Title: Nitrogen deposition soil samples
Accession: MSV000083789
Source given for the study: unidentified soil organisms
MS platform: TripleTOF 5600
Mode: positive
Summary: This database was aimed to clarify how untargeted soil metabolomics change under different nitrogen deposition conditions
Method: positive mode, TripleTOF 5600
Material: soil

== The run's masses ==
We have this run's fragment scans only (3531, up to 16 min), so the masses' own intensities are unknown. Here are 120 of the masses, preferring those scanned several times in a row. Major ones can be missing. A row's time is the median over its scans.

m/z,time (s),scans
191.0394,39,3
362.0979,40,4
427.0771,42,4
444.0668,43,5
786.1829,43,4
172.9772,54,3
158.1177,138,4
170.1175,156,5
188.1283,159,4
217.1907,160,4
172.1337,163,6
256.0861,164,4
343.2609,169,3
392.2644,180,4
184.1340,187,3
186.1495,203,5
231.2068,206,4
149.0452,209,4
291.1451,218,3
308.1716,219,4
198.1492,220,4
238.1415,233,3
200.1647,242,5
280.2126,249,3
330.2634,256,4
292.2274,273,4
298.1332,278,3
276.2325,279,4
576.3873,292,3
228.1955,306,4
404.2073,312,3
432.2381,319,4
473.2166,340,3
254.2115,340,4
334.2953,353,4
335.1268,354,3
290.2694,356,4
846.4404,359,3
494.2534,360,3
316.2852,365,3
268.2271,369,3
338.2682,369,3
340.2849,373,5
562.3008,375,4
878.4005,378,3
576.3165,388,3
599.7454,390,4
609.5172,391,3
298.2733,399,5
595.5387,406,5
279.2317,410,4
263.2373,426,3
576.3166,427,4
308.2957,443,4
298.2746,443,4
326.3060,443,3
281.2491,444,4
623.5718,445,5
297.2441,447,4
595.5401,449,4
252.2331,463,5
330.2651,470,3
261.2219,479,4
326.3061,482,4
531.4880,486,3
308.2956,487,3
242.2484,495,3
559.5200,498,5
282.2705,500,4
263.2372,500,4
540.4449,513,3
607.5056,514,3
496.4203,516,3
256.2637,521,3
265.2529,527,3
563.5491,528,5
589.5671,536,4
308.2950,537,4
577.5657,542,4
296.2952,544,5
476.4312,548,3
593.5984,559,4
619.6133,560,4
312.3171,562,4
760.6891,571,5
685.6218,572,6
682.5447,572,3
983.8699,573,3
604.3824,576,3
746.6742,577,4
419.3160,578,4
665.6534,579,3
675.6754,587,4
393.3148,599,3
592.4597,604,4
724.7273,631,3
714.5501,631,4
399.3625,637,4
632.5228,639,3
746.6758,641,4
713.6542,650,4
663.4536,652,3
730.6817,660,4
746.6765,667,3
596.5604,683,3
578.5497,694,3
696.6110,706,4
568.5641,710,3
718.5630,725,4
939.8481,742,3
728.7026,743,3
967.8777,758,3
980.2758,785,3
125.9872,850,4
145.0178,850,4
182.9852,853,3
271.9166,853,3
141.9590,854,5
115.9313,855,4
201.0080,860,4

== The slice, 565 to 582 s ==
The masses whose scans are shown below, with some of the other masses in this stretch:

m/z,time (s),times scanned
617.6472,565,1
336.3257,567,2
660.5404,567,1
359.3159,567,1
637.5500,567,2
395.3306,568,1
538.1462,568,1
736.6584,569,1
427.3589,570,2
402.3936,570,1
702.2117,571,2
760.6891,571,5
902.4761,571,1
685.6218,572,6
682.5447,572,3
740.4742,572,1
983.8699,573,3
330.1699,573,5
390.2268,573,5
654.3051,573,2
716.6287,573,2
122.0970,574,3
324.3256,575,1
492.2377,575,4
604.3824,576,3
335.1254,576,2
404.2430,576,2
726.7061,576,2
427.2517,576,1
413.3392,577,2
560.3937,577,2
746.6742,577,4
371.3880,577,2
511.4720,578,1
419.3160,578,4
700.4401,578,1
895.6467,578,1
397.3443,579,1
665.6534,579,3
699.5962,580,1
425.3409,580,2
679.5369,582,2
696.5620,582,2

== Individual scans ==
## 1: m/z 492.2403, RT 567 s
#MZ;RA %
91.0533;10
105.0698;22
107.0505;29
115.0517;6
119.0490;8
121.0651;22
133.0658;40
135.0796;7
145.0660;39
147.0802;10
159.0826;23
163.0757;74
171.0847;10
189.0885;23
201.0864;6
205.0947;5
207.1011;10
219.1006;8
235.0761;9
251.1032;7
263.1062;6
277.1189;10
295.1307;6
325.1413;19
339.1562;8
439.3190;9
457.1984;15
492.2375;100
Ion C29H34NO6+, likely [M+NH4]+ of C29H30O6; structure open. Estimated probability 0.94.
Structure candidates for C29H30O6 [M+NH4]+, most likely first:
c1ccc(OCC2CO2)c(Cc2cccc(Cc3ccccc3OCC3CO3)c2OCC2CO2)c1 (9%)
CC(c1ccc(OCC2CO2)cc1)(c1ccc(OCC2CO2)cc1)c1ccc(OCC2CO2)cc1 (6%)
c1cc(OCC2CO2)ccc1Cc1ccc(Cc2ccc(OCC3CO3)cc2)c(OCC2CO2)c1 (4%)
other (81%)
Fragment ions:
492.2375 = C29H34NO6+ precursor
457.1984 = C29H29O5+ (loss of H2O + NH3)
263.1062 = C18H15O2+
235.0761 = C16H11O2+
219.1006 = C13H15O3+
207.1011 = C12H15O3+
163.0757 = C10H11O2+
147.0802 = C10H11O+
145.0660 = C10H9O+
135.0796 = C9H11O+
133.0658 = C9H9O+
121.0651 = C8H9O+
119.0490 = C8H7O+
107.0505 = C7H7O+
105.0698 = C8H9+
91.0533 = C7H7+

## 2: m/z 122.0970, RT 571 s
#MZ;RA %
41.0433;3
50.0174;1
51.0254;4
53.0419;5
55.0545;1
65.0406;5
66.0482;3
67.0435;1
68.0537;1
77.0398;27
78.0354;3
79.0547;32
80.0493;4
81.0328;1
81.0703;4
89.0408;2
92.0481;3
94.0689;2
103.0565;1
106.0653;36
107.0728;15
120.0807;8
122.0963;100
Ion C8H12N+, likely [M+H]+ of C8H11N; structure open. Estimated probability 0.99. Class: Pyridines and derivatives.
Structure candidates for C8H11N [M+H]+, most likely first:
2,4,6-Trimethylpyridine, Cc1cc(C)nc(C)c1 (28%)
2,3,6-trimethylpyridine, Cc1ccc(C)c(C)n1 (6%)
2,3,5-Trimethylpyridine, Cc1cnc(C)c(C)c1 (4%)
other (62%)
Fragment ions:
122.0963 = C8H12N+ precursor
107.0728 = C7H9N+•
106.0653 = C7H8N+ (loss of CH4)
81.0703 = C6H9+ (loss of C2H3N)
80.0493 = C5H6N+ (loss of C3H6)
79.0547 = C6H7+ (loss of C2H5N)
77.0398 = C6H5+ (loss of C2H7N)

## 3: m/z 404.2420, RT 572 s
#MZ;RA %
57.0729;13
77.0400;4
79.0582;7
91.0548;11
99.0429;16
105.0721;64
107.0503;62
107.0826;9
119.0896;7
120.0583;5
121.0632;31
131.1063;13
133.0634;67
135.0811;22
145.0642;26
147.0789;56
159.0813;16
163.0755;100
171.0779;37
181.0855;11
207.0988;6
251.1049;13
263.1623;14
Ion formula C23H34NO5+; adduct and structure open. This scan alone may not settle the call.

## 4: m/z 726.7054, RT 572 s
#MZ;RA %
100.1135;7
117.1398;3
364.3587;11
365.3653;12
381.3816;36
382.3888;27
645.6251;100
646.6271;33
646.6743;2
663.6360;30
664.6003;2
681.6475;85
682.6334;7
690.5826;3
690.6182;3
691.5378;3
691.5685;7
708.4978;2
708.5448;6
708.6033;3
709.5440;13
Losses from the precursor: C2H7N to 681.6475. Fragments with one fitting formula: 100.1135 C6H14N+. No confident formula. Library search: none.

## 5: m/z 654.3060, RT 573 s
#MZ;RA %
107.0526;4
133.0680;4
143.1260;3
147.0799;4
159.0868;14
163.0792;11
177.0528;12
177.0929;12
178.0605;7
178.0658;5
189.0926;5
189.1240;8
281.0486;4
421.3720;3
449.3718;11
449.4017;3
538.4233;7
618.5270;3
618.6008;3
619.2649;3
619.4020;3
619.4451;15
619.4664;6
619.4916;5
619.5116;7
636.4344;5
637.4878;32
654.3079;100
Best ion formula, uncertain: C39H44NO8+. This scan alone may not settle the call. Much of the strong signal is not assigned to this ion.

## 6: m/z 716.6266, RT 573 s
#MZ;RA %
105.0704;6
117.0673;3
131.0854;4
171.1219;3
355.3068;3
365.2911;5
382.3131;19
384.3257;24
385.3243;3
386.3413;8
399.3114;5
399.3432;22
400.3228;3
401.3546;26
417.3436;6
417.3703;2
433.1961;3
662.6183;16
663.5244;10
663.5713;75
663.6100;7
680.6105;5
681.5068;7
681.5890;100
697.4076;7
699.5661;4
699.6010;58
Losses from the precursor: NH3 to 699.6010, H2O + NH3 to 681.5890. Fragments with one fitting formula: 105.0704 C8H9+. No confident formula. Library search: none.

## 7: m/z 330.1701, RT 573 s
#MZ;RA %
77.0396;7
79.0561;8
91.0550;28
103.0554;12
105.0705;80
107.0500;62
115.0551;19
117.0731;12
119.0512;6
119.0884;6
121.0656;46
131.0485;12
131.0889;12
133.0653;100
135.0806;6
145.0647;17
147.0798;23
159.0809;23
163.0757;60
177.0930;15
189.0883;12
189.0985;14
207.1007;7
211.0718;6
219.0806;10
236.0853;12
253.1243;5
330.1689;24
[M+NH4]+ of C19H20O4. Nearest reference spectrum 2,2`-{Methylenebis[(4,1-phenylene)oxymethylene]}bis(oxirane), c1cc(OCC2CO2)ccc1Cc1ccc(OCC2CO2)cc1; the fit is partial, so an isomer is as likely.
Fragment ions:
330.1689 = C19H24NO4+ precursor
163.0757 = C10H11O2+
159.0809 = C11H11O+
147.0798 = C10H11O+
145.0647 = C10H9O+
133.0653 = C9H9O+
121.0656 = C8H9O+
115.0551 = C9H7+
107.0500 = C7H7O+
103.0554 = C8H7+
91.0550 = C7H7+
77.0396 = C6H5+

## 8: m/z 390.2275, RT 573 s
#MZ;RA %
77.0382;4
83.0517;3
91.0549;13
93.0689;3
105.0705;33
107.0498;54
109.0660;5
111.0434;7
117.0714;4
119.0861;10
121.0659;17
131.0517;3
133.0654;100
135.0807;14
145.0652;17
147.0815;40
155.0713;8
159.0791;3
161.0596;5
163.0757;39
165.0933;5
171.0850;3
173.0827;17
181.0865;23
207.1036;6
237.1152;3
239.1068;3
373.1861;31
Ion formula C22H32NO5+; adduct and structure open. Estimated probability 0.99.
Fragment ions:
207.1036 = C12H15O3+
181.0865 = C10H13O3+
173.0827 = C11H11NO+•
163.0757 = C10H11O2+
161.0596 = C10H9O2+
155.0713 = C8H11O3+
147.0815 = C10H11O+
145.0652 = C10H9O+
135.0807 = C9H11O+
133.0654 = C9H9O+
121.0659 = C8H9O+
119.0861 = C9H11+
117.0714 = C9H9+
111.0434 = C6H7O2+
109.0660 = C7H9O+
107.0498 = C7H7O+
105.0705 = C8H9+
91.0549 = C7H7+

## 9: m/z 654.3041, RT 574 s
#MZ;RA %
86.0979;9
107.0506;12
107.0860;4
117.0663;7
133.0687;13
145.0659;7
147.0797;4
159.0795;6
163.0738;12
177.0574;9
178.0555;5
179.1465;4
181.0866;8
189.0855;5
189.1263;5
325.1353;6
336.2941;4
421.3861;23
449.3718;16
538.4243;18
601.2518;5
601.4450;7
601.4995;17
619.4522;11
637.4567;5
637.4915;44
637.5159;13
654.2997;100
Fragments with one fitting formula: 107.0860 C8H11+, 107.0506 C7H7O+, 86.0979 C5H12N+. No confident formula. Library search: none.

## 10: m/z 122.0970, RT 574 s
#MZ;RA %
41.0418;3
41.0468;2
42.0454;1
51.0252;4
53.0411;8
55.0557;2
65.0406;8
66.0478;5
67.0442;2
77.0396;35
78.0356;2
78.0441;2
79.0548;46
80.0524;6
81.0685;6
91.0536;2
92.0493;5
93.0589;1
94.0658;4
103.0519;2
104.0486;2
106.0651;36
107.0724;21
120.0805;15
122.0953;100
Ion C8H12N+, likely [M+H]+ of C8H11N; structure open. Estimated probability 0.99. Class: Pyridines and derivatives.
Structure candidates for C8H11N [M+H]+, most likely first:
2,4,6-Trimethylpyridine, Cc1cc(C)nc(C)c1 (28%)
2,3,6-trimethylpyridine, Cc1ccc(C)c(C)n1 (6%)
2,3,5-Trimethylpyridine, Cc1cnc(C)c(C)c1 (4%)
other (62%)
Fragment ions:
107.0724 = C7H9N+•
106.0651 = C7H8N+ (loss of CH4)
94.0658 = C6H8N+ (loss of C2H4)
92.0493 = C6H6N+ (loss of C2H6)
79.0548 = C6H7+ (loss of C2H5N)
77.0396 = C6H5+ (loss of C2H7N)

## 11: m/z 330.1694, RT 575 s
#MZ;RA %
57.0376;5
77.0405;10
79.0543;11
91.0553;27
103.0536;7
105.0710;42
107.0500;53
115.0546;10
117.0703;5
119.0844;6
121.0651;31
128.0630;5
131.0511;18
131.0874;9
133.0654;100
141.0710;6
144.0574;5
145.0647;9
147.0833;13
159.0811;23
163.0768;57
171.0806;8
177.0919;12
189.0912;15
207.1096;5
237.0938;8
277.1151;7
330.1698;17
Level 3: C19H20O4 | [M+NH4]+ | 2,2`-{Methylenebis[(4,1-phenylene)oxymethylene]}bis(oxirane) or isomer | c1cc(OCC2CO2)ccc1Cc1ccc(OCC2CO2)cc1.
Fragment ions:
330.1698 = C19H24NO4+ precursor
189.0912 = C12H13O2+
171.0806 = C12H11O+
163.0768 = C10H11O2+
159.0811 = C11H11O+
145.0647 = C10H9O+
141.0710 = C11H9+
133.0654 = C9H9O+
121.0651 = C8H9O+
117.0703 = C9H9+
115.0546 = C9H7+
107.0500 = C7H7O+
103.0536 = C8H7+
91.0553 = C7H7+
79.0543 = C6H7+

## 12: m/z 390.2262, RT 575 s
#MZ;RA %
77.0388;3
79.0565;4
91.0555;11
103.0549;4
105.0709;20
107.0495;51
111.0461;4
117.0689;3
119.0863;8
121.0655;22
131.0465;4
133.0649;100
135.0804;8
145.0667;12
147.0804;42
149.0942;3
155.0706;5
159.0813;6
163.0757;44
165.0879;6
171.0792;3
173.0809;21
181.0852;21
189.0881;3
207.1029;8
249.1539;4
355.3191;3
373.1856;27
Ion formula C22H32NO5+; adduct and structure open. Estimated probability 0.99.
Fragment ions:
207.1029 = C12H15O3+
181.0852 = C10H13O3+
173.0809 = C8H13O4+
163.0757 = C10H11O2+
159.0813 = C11H11O+
155.0706 = C8H11O3+
147.0804 = C10H11O+
135.0804 = C9H11O+
133.0649 = C9H9O+
121.0655 = C8H9O+
119.0863 = C9H11+
107.0495 = C7H7O+
105.0709 = C8H9+
103.0549 = C8H7+
91.0555 = C7H7+

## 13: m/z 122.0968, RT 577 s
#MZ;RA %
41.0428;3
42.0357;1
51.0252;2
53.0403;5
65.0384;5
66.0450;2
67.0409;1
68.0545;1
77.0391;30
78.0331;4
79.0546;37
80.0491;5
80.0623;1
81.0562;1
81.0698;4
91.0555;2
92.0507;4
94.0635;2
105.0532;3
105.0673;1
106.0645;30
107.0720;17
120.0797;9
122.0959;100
Ion C8H12N+, likely [M+H]+ of C8H11N; structure open. Estimated probability 0.99. Class: Pyridines and derivatives.
Structure candidates for C8H11N [M+H]+, most likely first:
2,4,6-Trimethylpyridine, Cc1cc(C)nc(C)c1 (28%)
2,3,6-trimethylpyridine, Cc1ccc(C)c(C)n1 (6%)
2,3,5-Trimethylpyridine, Cc1cnc(C)c(C)c1 (4%)
other (62%)
Fragment ions:
122.0959 = C8H12N+ precursor
107.0720 = C7H9N+•
106.0645 = C7H8N+ (loss of CH4)
92.0507 = C6H6N+ (loss of C2H6)
91.0555 = C7H7+ (loss of CH5N)
81.0698 = C6H9+ (loss of C2H3N)
80.0491 = C5H6N+ (loss of C3H6)
79.0546 = C6H7+ (loss of C2H5N)
78.0331 = C5H4N+ (loss of C3H8)
77.0391 = C6H5+ (loss of C2H7N)
65.0384 = C5H5+ (loss of C3H7N)

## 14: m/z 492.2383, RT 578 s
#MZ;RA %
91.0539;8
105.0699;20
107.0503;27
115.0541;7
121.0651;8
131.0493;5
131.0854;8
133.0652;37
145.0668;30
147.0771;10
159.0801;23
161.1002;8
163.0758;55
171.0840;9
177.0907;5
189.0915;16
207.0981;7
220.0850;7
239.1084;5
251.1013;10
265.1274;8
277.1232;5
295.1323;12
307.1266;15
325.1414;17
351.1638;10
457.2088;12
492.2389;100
Ion C29H34NO6+, likely [M+NH4]+ of C29H30O6; structure open. Estimated probability 0.94.
Structure candidates for C29H30O6 [M+NH4]+, most likely first:
c1ccc(OCC2CO2)c(Cc2cccc(Cc3ccccc3OCC3CO3)c2OCC2CO2)c1 (9%)
CC(c1ccc(OCC2CO2)cc1)(c1ccc(OCC2CO2)cc1)c1ccc(OCC2CO2)cc1 (6%)
c1cc(OCC2CO2)ccc1Cc1ccc(Cc2ccc(OCC3CO3)cc2)c(OCC2CO2)c1 (4%)
other (81%)
Fragment ions:
492.2389 = C29H34NO6+ precursor
295.1323 = C19H19O3+
277.1232 = C19H17O2+
239.1084 = C16H15O2+
189.0915 = C12H13O2+
177.0907 = C11H13O2+
163.0758 = C10H11O2+
159.0801 = C11H11O+
133.0652 = C9H9O+
131.0854 = C10H11+
131.0493 = C9H7O+
121.0651 = C8H9O+
115.0541 = C9H7+
107.0503 = C7H7O+
105.0699 = C8H9+
91.0539 = C7H7+

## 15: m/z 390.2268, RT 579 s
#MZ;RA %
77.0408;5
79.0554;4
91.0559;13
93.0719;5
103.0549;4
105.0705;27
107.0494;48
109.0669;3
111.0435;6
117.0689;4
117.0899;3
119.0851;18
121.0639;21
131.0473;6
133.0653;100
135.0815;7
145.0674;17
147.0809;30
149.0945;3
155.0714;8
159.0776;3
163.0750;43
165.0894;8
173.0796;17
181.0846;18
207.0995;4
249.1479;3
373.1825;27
Ion formula C22H32NO5+; adduct and structure open. Estimated probability 0.99.
Fragment ions:
163.0750 = C10H11O2+
155.0714 = C8H11O3+
147.0809 = C10H11O+
135.0815 = C9H11O+
133.0653 = C9H9O+
121.0639 = C8H9O+
119.0851 = C9H11+
111.0435 = C6H7O2+
107.0494 = C7H7O+
105.0705 = C8H9+

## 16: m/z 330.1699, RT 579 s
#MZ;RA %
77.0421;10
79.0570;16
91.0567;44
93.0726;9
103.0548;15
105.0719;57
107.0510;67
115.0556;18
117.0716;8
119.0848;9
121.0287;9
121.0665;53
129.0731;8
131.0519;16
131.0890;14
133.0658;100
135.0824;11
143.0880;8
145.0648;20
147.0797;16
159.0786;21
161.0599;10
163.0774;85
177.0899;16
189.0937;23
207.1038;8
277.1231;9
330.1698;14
Ion formula C19H24NO4+; adduct and structure open. Another ion of the same compound would help confirm this. Much of the strong signal is not assigned to this ion.

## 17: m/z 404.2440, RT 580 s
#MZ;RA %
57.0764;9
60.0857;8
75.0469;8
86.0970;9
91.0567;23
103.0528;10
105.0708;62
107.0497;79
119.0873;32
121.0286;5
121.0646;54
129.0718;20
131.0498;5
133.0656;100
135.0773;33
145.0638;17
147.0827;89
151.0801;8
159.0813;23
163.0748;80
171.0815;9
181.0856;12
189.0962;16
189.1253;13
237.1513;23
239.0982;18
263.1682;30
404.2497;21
Ion C23H34NO5+, likely [M+H]+ of C23H33NO5; structure open. Estimated probability 0.87.
Fragment ions:
237.1513 = C17H19N+•
181.0856 = C10H13O3+
171.0815 = C12H11O+
163.0748 = C10H11O2+
159.0813 = C11H11O+
133.0656 = C9H9O+
131.0498 = C9H7O+
121.0646 = C8H9O+
121.0286 = C7H5O2+
107.0497 = C7H7O+
105.0708 = C8H9+
86.0970 = C5H12N+

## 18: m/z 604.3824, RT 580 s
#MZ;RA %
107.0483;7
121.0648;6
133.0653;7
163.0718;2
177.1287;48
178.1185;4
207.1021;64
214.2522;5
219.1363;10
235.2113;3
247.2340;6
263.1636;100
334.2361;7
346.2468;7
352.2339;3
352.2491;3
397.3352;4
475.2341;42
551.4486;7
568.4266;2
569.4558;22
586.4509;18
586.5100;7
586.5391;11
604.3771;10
Cc1cc(CCC(=O)OCCOCCOCCOC(=O)CCc2cc(C)c(O)c(C(C)(C)C)c2)cc(C(C)(C)C)c1O or a close isomer (C34H50O8, [M+NH4]+). Estimated probability 0.91. Class: Benzene and substituted derivatives.
Structure candidates for C34H50O8 [M+NH4]+, most likely first:
Cc1cc(CCC(=O)OCCOCCOCCOC(=O)CCc2cc(C)c(O)c(C(C)(C)C)c2)cc(C(C)(C)C)c1O (38%)
Cc1cc(O)c(C(C)(C)C)cc1CCC(=O)OCCOCCOCCOC(=O)CCc1cc(C(C)(C)C)c(O)cc1C (5%)
other (57%)
Fragment ions:
475.2341 = C26H35O8+
263.1636 = C16H23O3+
214.2522 = C14H32N+
207.1021 = C12H15O3+
177.1287 = C12H17O+
133.0653 = C9H9O+
121.0648 = C8H9O+
107.0483 = C7H7O+

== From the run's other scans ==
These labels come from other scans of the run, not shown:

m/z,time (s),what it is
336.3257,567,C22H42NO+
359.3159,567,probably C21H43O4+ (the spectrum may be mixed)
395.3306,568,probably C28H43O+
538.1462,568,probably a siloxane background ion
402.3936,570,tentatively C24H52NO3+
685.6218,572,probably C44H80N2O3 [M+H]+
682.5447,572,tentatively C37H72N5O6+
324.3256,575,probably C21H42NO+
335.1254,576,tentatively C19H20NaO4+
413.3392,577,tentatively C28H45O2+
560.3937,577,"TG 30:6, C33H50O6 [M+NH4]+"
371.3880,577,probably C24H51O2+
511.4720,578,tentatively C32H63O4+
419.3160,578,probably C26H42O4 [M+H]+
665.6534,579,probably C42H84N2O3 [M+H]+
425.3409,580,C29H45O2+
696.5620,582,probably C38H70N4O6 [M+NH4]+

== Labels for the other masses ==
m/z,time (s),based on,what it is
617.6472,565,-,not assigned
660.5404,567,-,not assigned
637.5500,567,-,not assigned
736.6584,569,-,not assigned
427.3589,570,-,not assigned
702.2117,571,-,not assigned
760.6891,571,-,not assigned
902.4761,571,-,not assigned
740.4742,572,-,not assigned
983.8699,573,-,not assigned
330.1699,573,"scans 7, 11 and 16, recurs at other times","tentatively 2,2`-{Methylenebis[(4,1-phenylene)oxymethylene]}bis(oxirane) or an isomer, C19H20O4 [M+NH4]+, usually a lab contaminant (perhaps background, or a peak's tail)"
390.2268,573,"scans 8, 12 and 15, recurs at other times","C22H32NO5+ (perhaps background, or a peak's tail)"
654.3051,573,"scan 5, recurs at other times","tentatively C39H44NO8+ (the spectrum may be mixed) (perhaps background, or a peak's tail)"
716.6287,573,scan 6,not assigned
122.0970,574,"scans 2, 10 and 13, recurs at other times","probably C8H11N [M+H]+ (perhaps background, or a peak's tail)"
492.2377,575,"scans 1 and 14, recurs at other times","probably C29H30O6 [M+NH4]+ (perhaps background, or a peak's tail)"
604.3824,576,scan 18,"Cc1cc(CCC(=O)OCCOCCOCCOC(=O)CCc2cc(C)c(O)c(C(C)(C)C)c2)cc(C(C)(C)C)c1O or an isomer, C34H50O8 [M+NH4]+, usually a lab contaminant"
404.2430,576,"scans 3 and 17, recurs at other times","probably C23H33NO5 [M+H]+ (perhaps background, or a peak's tail)"
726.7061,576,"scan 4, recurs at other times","not assigned (perhaps background, or a peak's tail)"
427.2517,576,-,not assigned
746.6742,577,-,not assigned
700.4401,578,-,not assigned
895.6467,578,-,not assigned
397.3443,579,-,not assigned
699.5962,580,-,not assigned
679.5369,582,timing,probably [M+H]+ of the molecule that gives 696.5620 (C38H70N4O6)

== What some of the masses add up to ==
- At 582 s, 2 masses probably come from one molecule, C38H70N4O6: 696.5620 [M+NH4]+ and 679.5369 [M+H]+.